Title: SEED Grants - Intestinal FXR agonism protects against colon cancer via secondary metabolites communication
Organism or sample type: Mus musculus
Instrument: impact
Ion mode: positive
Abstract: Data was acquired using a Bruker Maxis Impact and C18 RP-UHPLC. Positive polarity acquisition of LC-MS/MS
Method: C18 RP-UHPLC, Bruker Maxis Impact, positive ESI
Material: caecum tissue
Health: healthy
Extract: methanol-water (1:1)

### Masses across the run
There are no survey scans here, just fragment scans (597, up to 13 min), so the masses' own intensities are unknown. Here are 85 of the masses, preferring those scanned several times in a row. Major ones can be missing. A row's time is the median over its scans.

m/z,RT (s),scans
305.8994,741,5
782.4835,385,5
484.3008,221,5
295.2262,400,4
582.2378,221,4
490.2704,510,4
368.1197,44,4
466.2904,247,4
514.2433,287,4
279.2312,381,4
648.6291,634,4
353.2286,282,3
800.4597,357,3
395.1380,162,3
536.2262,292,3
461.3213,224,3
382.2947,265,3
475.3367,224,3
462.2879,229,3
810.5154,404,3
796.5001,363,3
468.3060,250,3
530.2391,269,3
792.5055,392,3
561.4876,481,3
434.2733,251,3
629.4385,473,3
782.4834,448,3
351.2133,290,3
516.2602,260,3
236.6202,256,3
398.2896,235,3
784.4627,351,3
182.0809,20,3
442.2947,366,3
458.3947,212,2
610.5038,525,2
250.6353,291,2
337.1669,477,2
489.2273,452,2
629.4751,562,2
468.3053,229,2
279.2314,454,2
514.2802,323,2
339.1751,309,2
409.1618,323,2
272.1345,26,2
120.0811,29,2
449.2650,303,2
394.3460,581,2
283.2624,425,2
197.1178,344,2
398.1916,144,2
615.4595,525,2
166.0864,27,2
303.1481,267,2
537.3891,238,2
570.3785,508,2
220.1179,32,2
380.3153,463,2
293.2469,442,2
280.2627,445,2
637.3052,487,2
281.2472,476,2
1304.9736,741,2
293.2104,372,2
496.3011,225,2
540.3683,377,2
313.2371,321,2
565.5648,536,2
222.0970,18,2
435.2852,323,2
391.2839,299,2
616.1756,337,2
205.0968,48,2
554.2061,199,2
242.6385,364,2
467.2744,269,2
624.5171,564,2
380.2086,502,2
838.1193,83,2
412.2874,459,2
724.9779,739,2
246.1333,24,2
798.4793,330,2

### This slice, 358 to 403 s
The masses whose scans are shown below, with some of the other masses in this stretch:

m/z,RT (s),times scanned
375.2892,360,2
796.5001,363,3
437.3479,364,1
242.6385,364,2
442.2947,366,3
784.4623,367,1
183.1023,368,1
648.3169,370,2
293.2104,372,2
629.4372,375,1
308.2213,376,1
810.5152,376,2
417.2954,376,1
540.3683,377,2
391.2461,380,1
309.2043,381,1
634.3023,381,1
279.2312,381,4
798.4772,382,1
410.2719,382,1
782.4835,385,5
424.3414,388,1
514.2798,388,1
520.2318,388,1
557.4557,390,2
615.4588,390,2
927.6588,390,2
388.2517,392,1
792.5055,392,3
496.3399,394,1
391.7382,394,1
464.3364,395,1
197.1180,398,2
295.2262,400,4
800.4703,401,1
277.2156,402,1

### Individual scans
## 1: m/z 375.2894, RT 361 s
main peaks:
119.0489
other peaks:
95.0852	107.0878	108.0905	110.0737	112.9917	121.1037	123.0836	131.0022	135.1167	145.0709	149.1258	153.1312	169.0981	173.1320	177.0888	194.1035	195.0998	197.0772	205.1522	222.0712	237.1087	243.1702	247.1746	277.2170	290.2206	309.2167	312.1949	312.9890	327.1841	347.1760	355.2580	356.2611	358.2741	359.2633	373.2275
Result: Ion formula probably C24H39O3+. Estimated probability 0.84.
Peak assignments:
- 277.2170 = C18H29O2+ (loss of C6H10O)
- 173.1320 = C13H17+
- 135.1167 = C10H15+
- 119.0489 = C8H7O+
- 95.0852 = C7H11+

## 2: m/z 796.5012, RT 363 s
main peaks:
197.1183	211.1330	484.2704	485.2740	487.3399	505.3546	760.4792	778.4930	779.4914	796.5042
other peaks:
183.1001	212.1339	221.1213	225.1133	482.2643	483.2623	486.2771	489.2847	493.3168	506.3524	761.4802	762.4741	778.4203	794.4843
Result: Neutral losses: H2O to 778.4930, 2 H2O to 760.4792.

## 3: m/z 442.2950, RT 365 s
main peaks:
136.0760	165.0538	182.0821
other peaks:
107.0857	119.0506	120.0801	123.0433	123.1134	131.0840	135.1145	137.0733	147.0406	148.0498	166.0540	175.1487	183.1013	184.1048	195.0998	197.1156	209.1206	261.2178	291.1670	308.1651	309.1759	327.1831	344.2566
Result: Probably FA 18:3 amide of tyrosine, C27H39NO4, as [M+H]+. Estimated probability 0.76.
Peak assignments:
- 183.1013 = C10H15O3+
- 182.0821 = C9H12NO3+
- 175.1487 = C13H19+
- 165.0538 = C9H9O3+
- 136.0760 = C8H10NO+
- 123.0433 = C7H7O2+
- 120.0801 = C8H10N+
- 107.0857 = C8H11+

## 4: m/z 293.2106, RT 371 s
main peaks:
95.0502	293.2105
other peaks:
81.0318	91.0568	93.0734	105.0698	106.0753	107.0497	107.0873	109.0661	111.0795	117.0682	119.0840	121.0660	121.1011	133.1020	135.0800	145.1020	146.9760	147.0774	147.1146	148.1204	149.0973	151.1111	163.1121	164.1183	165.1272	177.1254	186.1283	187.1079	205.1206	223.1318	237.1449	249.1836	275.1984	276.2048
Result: Composition C18H29O3+; not identified further.

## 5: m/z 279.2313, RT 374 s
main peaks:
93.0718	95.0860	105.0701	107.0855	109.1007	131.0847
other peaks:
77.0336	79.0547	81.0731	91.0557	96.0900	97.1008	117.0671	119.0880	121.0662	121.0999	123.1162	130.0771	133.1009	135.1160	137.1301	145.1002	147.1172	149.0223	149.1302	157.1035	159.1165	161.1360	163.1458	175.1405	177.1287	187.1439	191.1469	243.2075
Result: Composition C18H31O2+; not identified further. This scan alone may not settle the call. Estimated probability 0.98.
Peak assignments:
- 147.1172 = C11H15+ (loss of C7H16O2)
- 135.1160 = C10H15+ (loss of C8H16O2)
- 133.1009 = C10H13+ (loss of C8H18O2)
- 131.0847 = C10H11+
- 123.1162 = C9H15+ (loss of C9H16O2)
- 109.1007 = C8H13+ (loss of C10H18O2)
- 107.0855 = C8H11+ (loss of C10H20O2)
- 105.0701 = C8H9+ (loss of C10H22O2)
- 97.1008 = C7H13+ (loss of C11H18O2)
- 95.0860 = C7H11+ (loss of C11H20O2)
- 79.0547 = C6H7+

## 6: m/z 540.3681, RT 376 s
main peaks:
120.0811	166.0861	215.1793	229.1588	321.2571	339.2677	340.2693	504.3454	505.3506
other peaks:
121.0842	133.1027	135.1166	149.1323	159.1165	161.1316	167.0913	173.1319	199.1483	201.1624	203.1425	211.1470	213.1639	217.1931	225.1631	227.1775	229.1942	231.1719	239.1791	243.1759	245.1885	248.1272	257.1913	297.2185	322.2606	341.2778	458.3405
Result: Putatively Phe-DCA (C33H49NO5, [M+H]+): CC(CCC(=O)NC(Cc1ccccc1)C(=O)O)C1CCC2C3CCC4CC(O)CCC4(C)C3CC(O)C12C The isomer Phenylalanine conjugated chenodeoxycholic acid (CC(CCC(=O)NC(Cc1ccccc1)C(=O)O)C1CCC2C3C(O)CC4CC(O)CCC4(C)C3CCC12C) fits about as well.
Peak assignments:
- 504.3454 = C33H46NO3+ (loss of 2 H2O)
- 339.2677 = C24H35O+
- 321.2571 = C24H33+
- 248.1272 = C14H18NO3+
- 239.1791 = C18H23+
- 229.1942 = C17H25+
- 229.1588 = C16H21O+
- 225.1631 = C17H21+
- 215.1793 = C16H23+
- 213.1639 = C16H21+
- 203.1425 = C14H19O+
- 199.1483 = C15H19+
- 173.1319 = C13H17+
- 166.0861 = C9H12NO2+
- 161.1316 = C12H17+
- 159.1165 = C12H15+
- 149.1323 = C11H17+
- 135.1166 = C10H15+
- 120.0811 = C8H10N+

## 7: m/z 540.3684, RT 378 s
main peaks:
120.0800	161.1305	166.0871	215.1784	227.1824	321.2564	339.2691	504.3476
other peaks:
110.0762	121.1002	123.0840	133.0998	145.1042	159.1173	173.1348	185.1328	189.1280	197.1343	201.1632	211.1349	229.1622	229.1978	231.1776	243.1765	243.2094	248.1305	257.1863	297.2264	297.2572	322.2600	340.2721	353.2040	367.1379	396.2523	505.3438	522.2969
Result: Likely Phe-DCA, CC(CCC(=O)NC(Cc1ccccc1)C(=O)O)C1CCC2C3CCC4CC(O)CCC4(C)C3CC(O)C12C or a close isomer (C33H49NO5, [M+H]+). Estimated probability 0.88. Likely class: Steroids and steroid derivatives. This scan alone may not settle the call.
Candidates for C33H49NO5 [M+H]+, with the chance of each:
- Phe-DCA, CC(CCC(=O)NC(Cc1ccccc1)C(=O)O)C1CCC2C3CCC4CC(O)CCC4(C)C3CC(O)C12C: 0.33
- Phenylalanine conjugated chenodeoxycholic acid, CC(CCC(=O)NC(Cc1ccccc1)C(=O)O)C1CCC2C3C(O)CC4CC(O)CCC4(C)C3CCC12C: 0.08
- something else: 0.59
Peak assignments:
- 504.3476 = C33H46NO3+ (loss of 2 H2O)
- 396.2523 = C25H34NO3+ (loss of C8H16O2)
- 339.2691 = C24H35O+
- 321.2564 = C24H33+
- 297.2572 = C22H33+
- 215.1784 = C16H23+
- 211.1349 = C15H17N+•
- 201.1632 = C15H21+
- 189.1280 = C13H17O+
- 185.1328 = C14H17+
- 166.0871 = C9H12NO2+
- 159.1173 = C12H15+
- 120.0800 = C8H10N+

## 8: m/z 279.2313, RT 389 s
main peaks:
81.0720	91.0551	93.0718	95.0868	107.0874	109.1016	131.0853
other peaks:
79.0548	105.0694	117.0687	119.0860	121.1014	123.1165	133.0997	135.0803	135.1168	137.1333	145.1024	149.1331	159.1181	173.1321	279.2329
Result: Composition C18H31O2+; not identified further. This scan alone may not settle the call.

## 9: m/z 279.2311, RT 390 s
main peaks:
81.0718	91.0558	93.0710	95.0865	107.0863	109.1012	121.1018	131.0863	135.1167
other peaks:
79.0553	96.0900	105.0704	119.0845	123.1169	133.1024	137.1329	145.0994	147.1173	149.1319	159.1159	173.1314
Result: Composition C18H31O2+; not identified further. This scan alone may not settle the call. Estimated probability 0.98.
Peak assignments:
- 149.1319 = C11H17+ (loss of C7H14O2)
- 147.1173 = C11H15+ (loss of C7H16O2)
- 137.1329 = C10H17+ (loss of C8H14O2)
- 135.1167 = C10H15+ (loss of C8H16O2)
- 131.0863 = C10H11+
- 123.1169 = C9H15+ (loss of C9H16O2)
- 121.1018 = C9H13+ (loss of C9H18O2)
- 119.0845 = C9H11+ (loss of C9H20O2)
- 109.1012 = C8H13+ (loss of C10H18O2)
- 107.0863 = C8H11+ (loss of C10H20O2)
- 105.0704 = C8H9+ (loss of C10H22O2)
- 95.0865 = C7H11+ (loss of C11H20O2)

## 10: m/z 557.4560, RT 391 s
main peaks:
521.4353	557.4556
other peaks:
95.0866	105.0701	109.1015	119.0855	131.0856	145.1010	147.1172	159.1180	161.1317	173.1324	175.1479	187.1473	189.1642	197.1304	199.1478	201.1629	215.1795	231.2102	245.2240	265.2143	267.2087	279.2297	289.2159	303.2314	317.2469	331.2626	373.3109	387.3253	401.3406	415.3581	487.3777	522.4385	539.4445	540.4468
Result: Ion formula probably C36H61O4+. Estimated probability 0.81.
Peak assignments:
- 557.4556 = C36H61O4+ precursor
- 539.4445 = C36H59O3+ (loss of H2O)
- 521.4353 = C36H57O2+ (loss of 2 H2O)
- 487.3777 = C31H51O4+ (loss of C5H10)
- 415.3581 = C28H47O2+ (loss of C8H14O2)
- 401.3406 = C27H45O2+ (loss of C9H16O2)
- 387.3253 = C26H43O2+ (loss of C10H18O2)
- 373.3109 = C25H41O2+ (loss of C11H20O2)
- 331.2626 = C22H35O2+
- 317.2469 = C21H33O2+
- 303.2314 = C20H31O2+
- 289.2159 = C19H29O2+
- 231.2102 = C17H27+
- 215.1795 = C16H23+
- 201.1629 = C15H21+
- 199.1478 = C15H19+
- 189.1642 = C14H21+
- 187.1473 = C14H19+
- 175.1479 = C13H19+
- 173.1324 = C13H17+
- 161.1317 = C12H17+
- 147.1172 = C11H15+
- 145.1010 = C11H13+
- 131.0856 = C10H11+
- 119.0855 = C9H11+
- 109.1015 = C8H13+
- 105.0701 = C8H9+

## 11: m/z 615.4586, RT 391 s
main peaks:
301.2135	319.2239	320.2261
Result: Composition C36H64NaO6+; not identified further. Estimated probability 0.96. Likely class: Fatty Acyls.
Peak assignments:
- 319.2239 = C18H32NaO3+
- 301.2135 = C18H30NaO2+

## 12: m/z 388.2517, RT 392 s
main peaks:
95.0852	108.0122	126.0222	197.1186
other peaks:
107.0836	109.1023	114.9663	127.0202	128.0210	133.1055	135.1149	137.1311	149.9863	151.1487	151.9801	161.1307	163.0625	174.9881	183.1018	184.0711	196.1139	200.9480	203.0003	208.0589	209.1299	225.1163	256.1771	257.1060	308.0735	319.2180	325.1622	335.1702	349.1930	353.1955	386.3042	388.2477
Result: Likely formula C20H37NO4S ([M+H]+, ion C20H38NO4S+). Estimated probability 0.95. Likely class: Fatty Acyls.
Peak assignments:
- 388.2477 = C20H38NO4S+ precursor
- 225.1163 = C9H21O4S+ (loss of C11H17N)
- 183.1018 = C10H15O3+
- 151.1487 = C11H19+
- 149.9863 = C3H4NO4S+
- 133.1055 = C7H17S+
- 127.0202 = C6H7OS+
- 126.0222 = C2H8NO3S+
- 108.0122 = C2H6NO2S+
- 95.0852 = C7H11+

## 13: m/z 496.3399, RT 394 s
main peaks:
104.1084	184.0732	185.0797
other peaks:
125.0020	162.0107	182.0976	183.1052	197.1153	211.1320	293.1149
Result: Lipid: LPC 16:0 (C24H50NO7P, [M+H]+).
Peak assignments:
- 211.1320 = C12H19O3+
- 184.0732 = C5H15NO4P+
- 183.1052 = C13H13N+•

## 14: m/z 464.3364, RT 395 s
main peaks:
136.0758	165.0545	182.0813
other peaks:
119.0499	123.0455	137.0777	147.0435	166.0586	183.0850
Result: Composition C27H46NO5+; not identified further. Estimated probability 1.00. Likely class: Carboxylic acids and derivatives.
Peak assignments:
- 182.0813 = C9H12NO3+
- 165.0545 = C9H9O3+
- 147.0435 = C9H7O2+
- 136.0758 = C8H10NO+
- 119.0499 = C8H7O+

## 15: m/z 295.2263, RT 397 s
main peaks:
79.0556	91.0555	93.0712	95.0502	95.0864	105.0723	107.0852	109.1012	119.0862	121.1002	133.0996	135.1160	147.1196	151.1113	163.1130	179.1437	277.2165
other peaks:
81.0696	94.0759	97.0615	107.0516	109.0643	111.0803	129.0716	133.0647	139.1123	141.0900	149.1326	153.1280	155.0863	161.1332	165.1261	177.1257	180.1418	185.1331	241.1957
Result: Likely formula C18H30O3 ([M+H]+, ion C18H31O3+). This scan alone may not settle the call. Estimated probability 0.76.
Peak assignments:
- 277.2165 = C18H29O2+ (loss of H2O)
- 241.1957 = C18H25+ (loss of 3 H2O)
- 179.1437 = C12H19O+ (loss of C6H12O2)
- 161.1332 = C12H17+ (loss of C6H14O3)
- 155.0863 = C12H11+
- 153.1280 = C10H17O+ (loss of C8H14O2)
- 151.1113 = C10H15O+ (loss of C8H16O2)
- 149.1326 = C11H17+ (loss of C7H14O3)
- 139.1123 = C9H15O+ (loss of C9H16O2)
- 135.1160 = C10H15+ (loss of C8H16O3)
- 133.0647 = C9H9O+
- 121.1002 = C9H13+ (loss of C9H18O3)
- 119.0862 = C9H11+ (loss of C9H20O3)
- 111.0803 = C7H11O+ (loss of C11H20O2)
- 109.1012 = C8H13+ (loss of C10H18O3)
- 109.0643 = C7H9O+ (loss of C11H22O2)
- 107.0852 = C8H11+ (loss of C10H20O3)
- 95.0864 = C7H11+
- 81.0696 = C6H9+

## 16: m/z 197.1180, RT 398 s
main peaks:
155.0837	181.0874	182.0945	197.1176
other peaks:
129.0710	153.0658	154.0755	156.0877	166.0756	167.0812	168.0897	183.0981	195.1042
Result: Neutral losses: CH5N to 166.0756.

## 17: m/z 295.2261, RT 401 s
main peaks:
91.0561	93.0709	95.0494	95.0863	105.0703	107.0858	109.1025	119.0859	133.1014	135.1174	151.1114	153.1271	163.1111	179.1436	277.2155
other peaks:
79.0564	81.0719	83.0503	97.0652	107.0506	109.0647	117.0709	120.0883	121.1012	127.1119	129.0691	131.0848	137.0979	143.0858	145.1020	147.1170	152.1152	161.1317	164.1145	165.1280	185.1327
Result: Likely formula C18H30O3 ([M+H]+, ion C18H31O3+). Estimated probability 0.81.
Peak assignments:
- 277.2155 = C18H29O2+ (loss of H2O)
- 179.1436 = C12H19O+ (loss of C6H12O2)
- 165.1280 = C11H17O+ (loss of C7H14O2)
- 163.1111 = C11H15O+ (loss of C7H16O2)
- 161.1317 = C12H17+ (loss of C6H14O3)
- 153.1271 = C10H17O+ (loss of C8H14O2)
- 151.1114 = C10H15O+ (loss of C8H16O2)
- 147.1170 = C11H15+ (loss of C7H16O3)
- 145.1020 = C11H13+
- 143.0858 = C11H11+
- 135.1174 = C10H15+ (loss of C8H16O3)
- 133.1014 = C10H13+ (loss of C8H18O3)
- 131.0848 = C10H11+
- 129.0691 = C10H9+
- 127.1119 = C8H15O+ (loss of C10H16O2)
- 121.1012 = C9H13+ (loss of C9H18O3)
- 119.0859 = C9H11+ (loss of C9H20O3)
- 109.0647 = C7H9O+ (loss of C11H22O2)
- 107.0858 = C8H11+ (loss of C10H20O3)
- 105.0703 = C8H9+ (loss of C10H22O3)
- 97.0652 = C6H9O+ (loss of C12H22O2)
- 95.0863 = C7H11+
- 95.0494 = C6H7O+

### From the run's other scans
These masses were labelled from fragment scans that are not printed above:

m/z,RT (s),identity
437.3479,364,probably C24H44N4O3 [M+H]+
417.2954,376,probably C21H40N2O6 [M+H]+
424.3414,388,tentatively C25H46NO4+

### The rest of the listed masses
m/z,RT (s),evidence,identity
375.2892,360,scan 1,tentatively C24H39O3+
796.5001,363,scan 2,unassigned
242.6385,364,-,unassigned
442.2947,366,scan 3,"likely FA 18:3 amide of tyrosine, C27H39NO4 [M+H]+"
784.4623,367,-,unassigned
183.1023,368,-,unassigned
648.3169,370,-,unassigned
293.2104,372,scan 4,probably C18H29O3+
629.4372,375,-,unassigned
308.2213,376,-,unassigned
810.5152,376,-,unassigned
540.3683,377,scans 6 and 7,"putatively Phe-DCA or an isomer, C33H49NO5 [M+H]+"
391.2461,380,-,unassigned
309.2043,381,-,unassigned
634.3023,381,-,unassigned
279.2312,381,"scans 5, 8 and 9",probably C18H31O2+
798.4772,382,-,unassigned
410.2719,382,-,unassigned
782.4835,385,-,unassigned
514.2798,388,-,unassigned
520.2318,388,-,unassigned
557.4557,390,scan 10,tentatively C36H61O4+
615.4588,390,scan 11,C36H64NaO6+
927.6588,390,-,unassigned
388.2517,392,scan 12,probably C20H37NO4S [M+H]+
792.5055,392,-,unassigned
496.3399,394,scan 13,"LPC 16:0, C24H50NO7P [M+H]+"
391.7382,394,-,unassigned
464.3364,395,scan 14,C27H46NO5+
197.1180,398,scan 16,unassigned
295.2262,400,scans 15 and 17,probably C18H30O3 [M+H]+
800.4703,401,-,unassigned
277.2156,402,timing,probably [M+H-H2O]+ of the molecule that gives 295.2262 (C18H30O3)

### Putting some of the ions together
- At 400 s, 2 masses probably come from one molecule, C18H30O3: 295.2262 [M+H]+ and 277.2156 [M+H-H2O]+.